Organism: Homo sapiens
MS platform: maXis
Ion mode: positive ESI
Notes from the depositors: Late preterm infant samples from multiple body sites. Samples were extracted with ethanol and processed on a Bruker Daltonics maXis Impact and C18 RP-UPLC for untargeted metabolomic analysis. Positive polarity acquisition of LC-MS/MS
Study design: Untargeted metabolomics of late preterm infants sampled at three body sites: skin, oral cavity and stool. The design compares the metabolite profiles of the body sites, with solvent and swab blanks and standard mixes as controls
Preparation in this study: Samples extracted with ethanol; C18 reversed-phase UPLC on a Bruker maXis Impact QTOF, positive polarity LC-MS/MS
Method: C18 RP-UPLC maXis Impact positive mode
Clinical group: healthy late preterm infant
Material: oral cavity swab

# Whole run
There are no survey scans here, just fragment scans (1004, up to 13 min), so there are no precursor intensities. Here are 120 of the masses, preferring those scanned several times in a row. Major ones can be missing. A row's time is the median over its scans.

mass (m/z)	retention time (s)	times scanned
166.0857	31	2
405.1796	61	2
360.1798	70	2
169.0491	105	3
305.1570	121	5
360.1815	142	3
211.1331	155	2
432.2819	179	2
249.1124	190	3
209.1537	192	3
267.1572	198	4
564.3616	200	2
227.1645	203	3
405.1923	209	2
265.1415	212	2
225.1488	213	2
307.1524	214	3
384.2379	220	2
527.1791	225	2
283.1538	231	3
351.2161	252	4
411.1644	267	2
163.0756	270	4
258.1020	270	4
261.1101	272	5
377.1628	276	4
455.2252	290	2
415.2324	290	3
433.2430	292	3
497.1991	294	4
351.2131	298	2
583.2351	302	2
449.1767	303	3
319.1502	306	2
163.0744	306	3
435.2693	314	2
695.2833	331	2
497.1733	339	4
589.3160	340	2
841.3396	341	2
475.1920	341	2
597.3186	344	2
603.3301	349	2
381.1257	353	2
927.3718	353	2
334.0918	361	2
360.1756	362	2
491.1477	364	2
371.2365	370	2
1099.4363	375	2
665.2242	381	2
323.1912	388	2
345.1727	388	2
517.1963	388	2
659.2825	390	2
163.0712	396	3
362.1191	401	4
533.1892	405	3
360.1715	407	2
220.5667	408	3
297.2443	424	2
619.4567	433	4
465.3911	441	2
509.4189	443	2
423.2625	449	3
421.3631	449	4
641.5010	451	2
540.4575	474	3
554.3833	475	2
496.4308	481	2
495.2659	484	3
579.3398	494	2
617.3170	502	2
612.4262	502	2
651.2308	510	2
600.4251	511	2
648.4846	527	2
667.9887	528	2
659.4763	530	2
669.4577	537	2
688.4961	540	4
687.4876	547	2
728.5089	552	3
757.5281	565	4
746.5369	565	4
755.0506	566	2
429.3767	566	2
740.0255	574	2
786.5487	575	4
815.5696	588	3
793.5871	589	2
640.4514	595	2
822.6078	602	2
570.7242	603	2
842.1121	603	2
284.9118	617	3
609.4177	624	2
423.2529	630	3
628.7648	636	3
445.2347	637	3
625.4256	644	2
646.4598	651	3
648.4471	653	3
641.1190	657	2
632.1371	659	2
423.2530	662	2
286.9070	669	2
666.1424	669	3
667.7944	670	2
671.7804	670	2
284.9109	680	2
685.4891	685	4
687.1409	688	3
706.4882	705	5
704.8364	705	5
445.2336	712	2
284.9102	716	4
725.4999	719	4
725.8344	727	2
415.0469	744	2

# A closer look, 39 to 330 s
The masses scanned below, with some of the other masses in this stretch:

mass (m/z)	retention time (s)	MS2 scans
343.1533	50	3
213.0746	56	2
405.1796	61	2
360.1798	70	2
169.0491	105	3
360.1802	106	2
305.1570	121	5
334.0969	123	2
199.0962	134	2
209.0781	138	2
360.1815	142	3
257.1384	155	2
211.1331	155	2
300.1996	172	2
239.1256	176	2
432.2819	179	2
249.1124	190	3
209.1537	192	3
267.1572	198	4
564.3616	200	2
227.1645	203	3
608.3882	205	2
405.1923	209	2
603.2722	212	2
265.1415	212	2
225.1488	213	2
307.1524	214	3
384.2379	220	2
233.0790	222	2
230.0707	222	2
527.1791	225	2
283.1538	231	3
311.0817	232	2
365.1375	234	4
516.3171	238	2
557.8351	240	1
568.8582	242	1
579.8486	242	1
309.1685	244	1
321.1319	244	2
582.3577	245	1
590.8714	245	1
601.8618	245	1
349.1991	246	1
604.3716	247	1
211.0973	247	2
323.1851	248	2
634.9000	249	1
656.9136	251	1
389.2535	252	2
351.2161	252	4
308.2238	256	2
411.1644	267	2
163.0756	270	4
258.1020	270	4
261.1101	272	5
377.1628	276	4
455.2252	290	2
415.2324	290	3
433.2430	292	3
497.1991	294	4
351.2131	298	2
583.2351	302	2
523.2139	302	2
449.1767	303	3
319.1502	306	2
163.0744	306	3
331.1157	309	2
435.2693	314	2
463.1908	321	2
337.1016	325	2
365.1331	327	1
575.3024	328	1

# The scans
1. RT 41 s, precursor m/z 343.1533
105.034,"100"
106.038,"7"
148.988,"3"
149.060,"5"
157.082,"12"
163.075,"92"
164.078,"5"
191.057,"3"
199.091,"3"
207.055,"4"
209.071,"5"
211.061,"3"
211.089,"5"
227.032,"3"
[M+H]+ of C20H22O5: Di(propylene glycol) dibenzoate, CC(COCC(C)OC(=O)c1ccccc1)OC(=O)c1ccccc1, or an isomer much like it. Likely class: Benzene and substituted derivatives.
Chance of each structure for C20H22O5 [M+H]+: Di(propylene glycol) dibenzoate, CC(COCC(C)OC(=O)c1ccccc1)OC(=O)c1ccccc1: 0.25 | 2-(2-benzoyloxypropoxy)propyl benzoate, CC(COC(=O)c1ccccc1)OCC(C)OC(=O)c1ccccc1: 0.11 | 3-(3-benzoyloxypropoxy)propyl benzoate, O=C(OCCCOCCCOC(=O)c1ccccc1)c1ccccc1: 0.07 | 2-(1-benzoyloxypropan-2-yloxy)propyl benzoate, CC(COC(=O)c1ccccc1)OC(C)COC(=O)c1ccccc1: 0.06 | other: 0.51
Peaks: m/z 105.034 C7H5O+ | m/z 149.060 C9H9O2+ | m/z 163.075 C10H11O2+

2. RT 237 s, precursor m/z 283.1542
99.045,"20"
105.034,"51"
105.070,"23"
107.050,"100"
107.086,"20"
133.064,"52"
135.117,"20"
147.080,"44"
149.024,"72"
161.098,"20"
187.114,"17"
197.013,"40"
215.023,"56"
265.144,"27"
Best ion formula, uncertain: C15H23O5+.
Peaks: m/z 99.045 C5H7O2+ | m/z 105.034 C7H5O+ | m/z 105.070 C8H9+ | m/z 107.050 C7H7O+ | m/z 107.086 C8H11+ | m/z 133.064 C9H9O+ | m/z 135.117 C10H15+ | m/z 147.080 C10H11O+ | m/z 149.024 C8H5O3+ | m/z 187.114 C13H15O+ | m/z 265.144 C15H21O4+ (loss of H2O)

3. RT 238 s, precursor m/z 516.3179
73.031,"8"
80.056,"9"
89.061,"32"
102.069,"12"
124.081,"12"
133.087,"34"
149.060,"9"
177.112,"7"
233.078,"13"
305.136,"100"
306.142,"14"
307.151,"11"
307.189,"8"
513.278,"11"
Best ion formula, uncertain: C26H46NO9+. A better scan would help confirm this. Some main peaks are unassigned, so the spectrum may be mixed.

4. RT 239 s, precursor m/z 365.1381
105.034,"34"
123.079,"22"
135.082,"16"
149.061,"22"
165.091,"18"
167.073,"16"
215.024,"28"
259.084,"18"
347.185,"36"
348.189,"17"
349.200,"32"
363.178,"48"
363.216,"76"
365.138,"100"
Best ion formula, uncertain: C20H22NaO5+. A better scan would help confirm this.

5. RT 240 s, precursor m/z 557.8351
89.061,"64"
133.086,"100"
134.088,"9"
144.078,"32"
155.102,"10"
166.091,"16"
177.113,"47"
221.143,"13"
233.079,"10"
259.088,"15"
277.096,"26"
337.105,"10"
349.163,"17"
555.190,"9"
Low-mass fragments fit 89.061 C4H9O2+. Possible markers: 89.061 (polyethylene glycol unit).

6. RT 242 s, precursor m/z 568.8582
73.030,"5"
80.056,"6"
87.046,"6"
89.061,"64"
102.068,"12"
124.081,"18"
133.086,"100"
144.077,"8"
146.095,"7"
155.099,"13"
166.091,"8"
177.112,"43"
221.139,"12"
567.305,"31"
Low-mass fragments fit 89.061 C4H9O2+, 87.046 C4H7O2+, 73.030 C3H5O2+. Possible markers: 89.061 (polyethylene glycol unit).

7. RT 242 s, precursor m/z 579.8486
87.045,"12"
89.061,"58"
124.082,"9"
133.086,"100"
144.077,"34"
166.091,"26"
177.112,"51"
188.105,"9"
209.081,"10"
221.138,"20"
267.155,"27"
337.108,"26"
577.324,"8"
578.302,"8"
Low-mass fragments fit 89.061 C4H9O2+, 87.045 C4H7O2+. Possible markers: 89.061 (polyethylene glycol unit).

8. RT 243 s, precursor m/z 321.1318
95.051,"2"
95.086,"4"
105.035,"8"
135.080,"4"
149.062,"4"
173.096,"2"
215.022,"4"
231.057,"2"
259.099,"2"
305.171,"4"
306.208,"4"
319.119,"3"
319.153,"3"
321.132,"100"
Best ion formula, uncertain: C17H21O6+. A better scan would help confirm this.

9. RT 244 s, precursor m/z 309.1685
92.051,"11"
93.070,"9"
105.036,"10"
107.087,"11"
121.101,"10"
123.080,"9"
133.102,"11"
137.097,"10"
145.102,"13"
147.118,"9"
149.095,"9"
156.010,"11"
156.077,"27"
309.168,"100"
Best ion formula, uncertain: C17H25O5+. A better scan would help confirm this.
Peaks: m/z 93.070 C7H9+ | m/z 107.087 C8H11+ | m/z 121.101 C9H13+ | m/z 123.080 C8H11O+ | m/z 133.102 C10H13+ | m/z 137.097 C9H13O+ | m/z 145.102 C11H13+ | m/z 147.118 C11H15+ | m/z 149.095 C10H13O+ | m/z 309.168 precursor

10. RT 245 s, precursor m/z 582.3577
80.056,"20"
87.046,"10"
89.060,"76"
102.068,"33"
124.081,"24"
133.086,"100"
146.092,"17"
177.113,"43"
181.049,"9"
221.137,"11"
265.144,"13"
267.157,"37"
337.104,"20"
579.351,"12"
Best ion formula, uncertain: C38H48NO4+. This ion alone may not settle the call.
Peaks: m/z 87.046 C4H7O2+ | m/z 181.049 C9H9O4+ | m/z 265.144 C15H21O4+ | m/z 267.157 C15H23O4+

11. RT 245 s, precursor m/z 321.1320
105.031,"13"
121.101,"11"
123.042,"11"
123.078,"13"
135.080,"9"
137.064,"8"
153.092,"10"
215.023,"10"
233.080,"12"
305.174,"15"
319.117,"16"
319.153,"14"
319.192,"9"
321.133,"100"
Best ion formula, uncertain: C17H21O6+. A better scan would help confirm this.

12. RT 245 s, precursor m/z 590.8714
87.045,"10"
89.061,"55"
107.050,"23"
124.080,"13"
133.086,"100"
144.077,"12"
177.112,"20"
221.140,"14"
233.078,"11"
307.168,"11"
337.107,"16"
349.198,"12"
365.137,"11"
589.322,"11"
Low-mass fragments fit 89.061 C4H9O2+, 87.045 C4H7O2+. Possible markers: 89.061 (polyethylene glycol unit).

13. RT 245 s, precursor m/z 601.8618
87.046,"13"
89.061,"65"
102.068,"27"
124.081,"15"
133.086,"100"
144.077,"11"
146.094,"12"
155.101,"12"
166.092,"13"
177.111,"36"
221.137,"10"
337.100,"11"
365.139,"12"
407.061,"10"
Low-mass fragments fit 89.061 C4H9O2+, 87.046 C4H7O2+. Possible markers: 89.061 (polyethylene glycol unit).

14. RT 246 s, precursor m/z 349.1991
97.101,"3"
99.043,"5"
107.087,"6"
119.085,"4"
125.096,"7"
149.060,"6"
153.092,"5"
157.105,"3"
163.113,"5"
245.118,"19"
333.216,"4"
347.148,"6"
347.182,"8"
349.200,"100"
Best ion formula, uncertain: C20H29O5+. A better scan would help confirm this.
Peaks: m/z 97.101 C7H13+ | m/z 99.043 C5H7O2+ | m/z 107.087 C8H11+ | m/z 119.085 C9H11+ | m/z 125.096 C8H13O+ | m/z 149.060 C9H9O2+ | m/z 153.092 C9H13O2+ | m/z 163.113 C11H15O+ | m/z 245.118 C15H17O3+ | m/z 349.200 precursor

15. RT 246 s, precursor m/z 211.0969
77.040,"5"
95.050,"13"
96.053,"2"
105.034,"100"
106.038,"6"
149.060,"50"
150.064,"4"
[M+H]+ of C11H14O4, probably 2-(2-Hydroxyethoxy)ethyl benzoate, O=C(OCCOCCO)c1ccccc1. Likely class: Benzene and substituted derivatives.
Chance of each structure for C11H14O4 [M+H]+: 2-(2-Hydroxyethoxy)ethyl benzoate, O=C(OCCOCCO)c1ccccc1: 0.75 | other: 0.25
Peaks: m/z 77.040 C6H5+ phenyl | m/z 95.050 C6H7O+ | m/z 105.034 C7H5O+ benzoyl | m/z 149.060 C9H9O2+ (piece *CCOC(=O)c1ccccc1)

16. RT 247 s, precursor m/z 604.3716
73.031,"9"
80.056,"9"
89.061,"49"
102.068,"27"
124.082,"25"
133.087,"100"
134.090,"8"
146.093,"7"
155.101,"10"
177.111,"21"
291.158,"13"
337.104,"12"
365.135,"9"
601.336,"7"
Low-mass fragments fit 89.061 C4H9O2+. Possible markers: 89.061 (polyethylene glycol unit).

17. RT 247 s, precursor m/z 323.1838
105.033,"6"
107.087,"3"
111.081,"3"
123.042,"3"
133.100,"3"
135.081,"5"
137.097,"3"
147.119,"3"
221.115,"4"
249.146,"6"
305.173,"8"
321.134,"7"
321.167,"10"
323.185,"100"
Best ion formula, uncertain: C18H27O5+. A better scan would help confirm this.
Peaks: m/z 105.033 C7H5O+ | m/z 111.081 C7H11O+ | m/z 133.100 C10H13+ | m/z 135.081 C9H11O+ | m/z 137.097 C9H13O+ | m/z 221.115 C13H17O3+ | m/z 249.146 C15H21O3+ (loss of C3H6O2) | m/z 305.173 C18H25O4+ (loss of H2O) | m/z 323.185 precursor

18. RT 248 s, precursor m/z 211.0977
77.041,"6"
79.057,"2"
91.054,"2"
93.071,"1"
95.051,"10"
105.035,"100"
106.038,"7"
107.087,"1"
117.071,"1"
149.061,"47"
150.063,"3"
[M+H]+ of C11H14O4, probably 2-(2-Hydroxyethoxy)ethyl benzoate, O=C(OCCOCCO)c1ccccc1. Likely class: Benzene and substituted derivatives.
Chance of each structure for C11H14O4 [M+H]+: 2-(2-Hydroxyethoxy)ethyl benzoate, O=C(OCCOCCO)c1ccccc1: 0.75 | other: 0.25
Peaks: m/z 95.051 C6H7O+ | m/z 105.035 C7H5O+ benzoyl | m/z 149.061 C9H9O2+ (piece *CCOC(=O)c1ccccc1)

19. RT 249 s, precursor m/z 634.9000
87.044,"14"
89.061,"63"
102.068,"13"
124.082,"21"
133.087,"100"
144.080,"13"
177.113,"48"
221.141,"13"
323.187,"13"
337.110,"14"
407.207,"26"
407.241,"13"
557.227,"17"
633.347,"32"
Low-mass fragments fit 89.061 C4H9O2+, 87.044 C4H7O2+. Possible markers: 89.061 (polyethylene glycol unit).

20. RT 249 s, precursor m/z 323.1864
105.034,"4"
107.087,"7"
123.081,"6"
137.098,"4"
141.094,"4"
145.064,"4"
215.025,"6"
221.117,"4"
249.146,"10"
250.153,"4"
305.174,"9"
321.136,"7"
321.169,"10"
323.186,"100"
Best ion formula, uncertain: C18H27O5+. A better scan would help confirm this.
Peaks: m/z 105.034 C7H5O+ | m/z 107.087 C8H11+ | m/z 123.081 C8H11O+ | m/z 137.098 C9H13O+ | m/z 145.064 C10H9O+ | m/z 221.117 C13H17O3+ | m/z 249.146 C15H21O3+ (loss of C3H6O2) | m/z 305.174 C18H25O4+ (loss of H2O) | m/z 323.186 precursor

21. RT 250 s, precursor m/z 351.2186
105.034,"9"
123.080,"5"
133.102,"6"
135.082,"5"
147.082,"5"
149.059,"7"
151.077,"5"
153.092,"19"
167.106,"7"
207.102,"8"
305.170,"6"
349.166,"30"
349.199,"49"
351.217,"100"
Likely formula C20H30O5 ([M+H]+, ion C20H31O5+).

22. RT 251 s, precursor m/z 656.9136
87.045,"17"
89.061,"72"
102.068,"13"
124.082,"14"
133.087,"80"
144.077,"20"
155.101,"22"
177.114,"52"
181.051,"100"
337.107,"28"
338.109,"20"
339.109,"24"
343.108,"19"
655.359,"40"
Low-mass fragments fit 89.061 C4H9O2+, 87.045 C4H7O2+. Possible markers: 89.061 (polyethylene glycol unit).

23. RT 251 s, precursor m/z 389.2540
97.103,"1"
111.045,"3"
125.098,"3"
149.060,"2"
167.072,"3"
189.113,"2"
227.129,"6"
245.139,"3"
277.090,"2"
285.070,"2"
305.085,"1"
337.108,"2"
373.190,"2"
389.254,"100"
Low-mass fragments fit 125.098 C8H13O+, 97.103 C7H13+. Formula candidates: C20H37O7+, score 0.26.

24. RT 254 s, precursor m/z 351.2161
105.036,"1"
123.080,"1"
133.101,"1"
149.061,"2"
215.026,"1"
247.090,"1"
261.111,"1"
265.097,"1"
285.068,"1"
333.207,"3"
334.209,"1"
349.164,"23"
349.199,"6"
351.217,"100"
Best ion formula, uncertain: C20H31O5+. A better scan would help confirm this.

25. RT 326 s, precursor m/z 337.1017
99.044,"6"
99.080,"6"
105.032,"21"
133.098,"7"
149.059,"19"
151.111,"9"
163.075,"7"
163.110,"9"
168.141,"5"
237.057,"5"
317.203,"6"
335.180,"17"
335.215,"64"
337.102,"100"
Best ion formula, uncertain: C18H18NaO5+. A better scan would help confirm this.

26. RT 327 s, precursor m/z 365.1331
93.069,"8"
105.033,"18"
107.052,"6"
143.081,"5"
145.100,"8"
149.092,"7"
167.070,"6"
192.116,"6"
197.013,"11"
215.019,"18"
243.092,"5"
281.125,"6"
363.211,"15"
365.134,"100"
Best ion formula, uncertain: C20H22NaO5+. A better scan would help confirm this.

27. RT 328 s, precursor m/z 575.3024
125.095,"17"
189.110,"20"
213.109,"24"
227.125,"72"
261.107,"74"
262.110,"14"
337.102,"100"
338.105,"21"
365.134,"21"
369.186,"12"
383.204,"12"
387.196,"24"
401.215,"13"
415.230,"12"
Best ion formula, uncertain: C28H47O12+. A better scan would help confirm this. Some main peaks are unassigned, so the spectrum may be mixed.

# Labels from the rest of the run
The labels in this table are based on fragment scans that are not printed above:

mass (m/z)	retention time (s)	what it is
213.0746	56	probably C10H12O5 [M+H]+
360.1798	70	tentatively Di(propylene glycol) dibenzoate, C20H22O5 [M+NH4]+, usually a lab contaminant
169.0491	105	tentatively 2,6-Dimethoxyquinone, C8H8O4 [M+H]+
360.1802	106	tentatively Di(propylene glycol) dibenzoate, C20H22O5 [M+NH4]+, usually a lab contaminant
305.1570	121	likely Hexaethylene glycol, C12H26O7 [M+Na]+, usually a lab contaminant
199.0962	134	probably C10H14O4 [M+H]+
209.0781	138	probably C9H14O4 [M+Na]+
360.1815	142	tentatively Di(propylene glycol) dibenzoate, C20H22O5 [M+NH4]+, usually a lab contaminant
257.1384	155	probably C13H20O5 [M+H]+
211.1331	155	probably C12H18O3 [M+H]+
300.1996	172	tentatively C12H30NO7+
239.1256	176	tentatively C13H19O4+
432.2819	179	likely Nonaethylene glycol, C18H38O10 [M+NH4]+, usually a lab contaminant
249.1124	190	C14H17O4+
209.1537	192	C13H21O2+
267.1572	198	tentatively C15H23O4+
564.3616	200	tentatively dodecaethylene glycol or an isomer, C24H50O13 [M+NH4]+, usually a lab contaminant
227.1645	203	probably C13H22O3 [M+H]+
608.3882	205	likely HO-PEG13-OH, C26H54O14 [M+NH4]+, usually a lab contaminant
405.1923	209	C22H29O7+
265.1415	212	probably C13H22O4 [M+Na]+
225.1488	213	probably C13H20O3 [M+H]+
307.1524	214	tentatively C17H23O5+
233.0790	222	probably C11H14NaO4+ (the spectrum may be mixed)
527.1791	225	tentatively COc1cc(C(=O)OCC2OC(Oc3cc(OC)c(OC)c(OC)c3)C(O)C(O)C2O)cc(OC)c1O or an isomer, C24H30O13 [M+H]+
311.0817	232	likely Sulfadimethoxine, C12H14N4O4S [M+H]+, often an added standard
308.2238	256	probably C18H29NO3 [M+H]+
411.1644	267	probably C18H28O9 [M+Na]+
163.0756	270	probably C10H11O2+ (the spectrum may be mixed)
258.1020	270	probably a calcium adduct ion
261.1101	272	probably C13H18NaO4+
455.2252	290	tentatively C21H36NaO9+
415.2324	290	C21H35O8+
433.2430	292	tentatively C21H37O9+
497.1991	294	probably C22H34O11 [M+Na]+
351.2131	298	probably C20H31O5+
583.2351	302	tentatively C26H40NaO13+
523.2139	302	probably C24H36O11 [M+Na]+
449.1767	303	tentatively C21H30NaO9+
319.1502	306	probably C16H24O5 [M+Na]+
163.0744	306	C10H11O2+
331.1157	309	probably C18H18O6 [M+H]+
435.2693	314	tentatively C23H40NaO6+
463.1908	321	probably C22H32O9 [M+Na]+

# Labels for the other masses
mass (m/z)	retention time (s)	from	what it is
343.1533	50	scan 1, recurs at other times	Di(propylene glycol) dibenzoate or an isomer, C20H22O5 [M+H]+, usually a lab contaminant (perhaps background, or a peak's tail)
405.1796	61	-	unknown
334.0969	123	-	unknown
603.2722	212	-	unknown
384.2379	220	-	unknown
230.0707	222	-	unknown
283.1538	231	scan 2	tentatively C15H23O5+
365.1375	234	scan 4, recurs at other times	tentatively C20H22NaO5+ (perhaps background, or a peak's tail)
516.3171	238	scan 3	tentatively C26H46NO9+ (the spectrum may be mixed), in a PEG-type series, so probably a contaminant
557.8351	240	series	probably an ethoxylated polymer, in a series with steps of C2H4O
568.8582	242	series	probably an ethoxylated polymer, in a series with steps of C2H4O
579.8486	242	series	probably an ethoxylated polymer, in a series with steps of C2H4O
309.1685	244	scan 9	tentatively C17H25O5+
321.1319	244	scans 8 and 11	tentatively C17H21O6+
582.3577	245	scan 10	tentatively C38H48NO4+, in a PEG-type series, so probably a contaminant
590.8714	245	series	probably an ethoxylated polymer, in a series with steps of C2H4O
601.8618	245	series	probably an ethoxylated polymer, in a series with steps of C2H4O
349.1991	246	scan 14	tentatively C20H29O5+
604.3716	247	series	probably an ethoxylated polymer, in a series with steps of C2H4O
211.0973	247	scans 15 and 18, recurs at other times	likely 2-(2-Hydroxyethoxy)ethyl benzoate, C11H14O4 [M+H]+, usually a lab contaminant (perhaps background, or a peak's tail)
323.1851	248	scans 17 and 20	tentatively C18H27O5+
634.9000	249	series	probably an ethoxylated polymer, in a series with steps of C2H4O
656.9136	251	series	probably an ethoxylated polymer, in a series with steps of C2H4O
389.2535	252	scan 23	unknown
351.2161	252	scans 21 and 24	probably C20H30O5 [M+H]+
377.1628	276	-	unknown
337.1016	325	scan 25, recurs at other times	tentatively C18H18NaO5+ (perhaps background, or a peak's tail)
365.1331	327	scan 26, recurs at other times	tentatively C20H22NaO5+ (perhaps background, or a peak's tail)
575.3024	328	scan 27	tentatively C28H47O12+ (the spectrum may be mixed)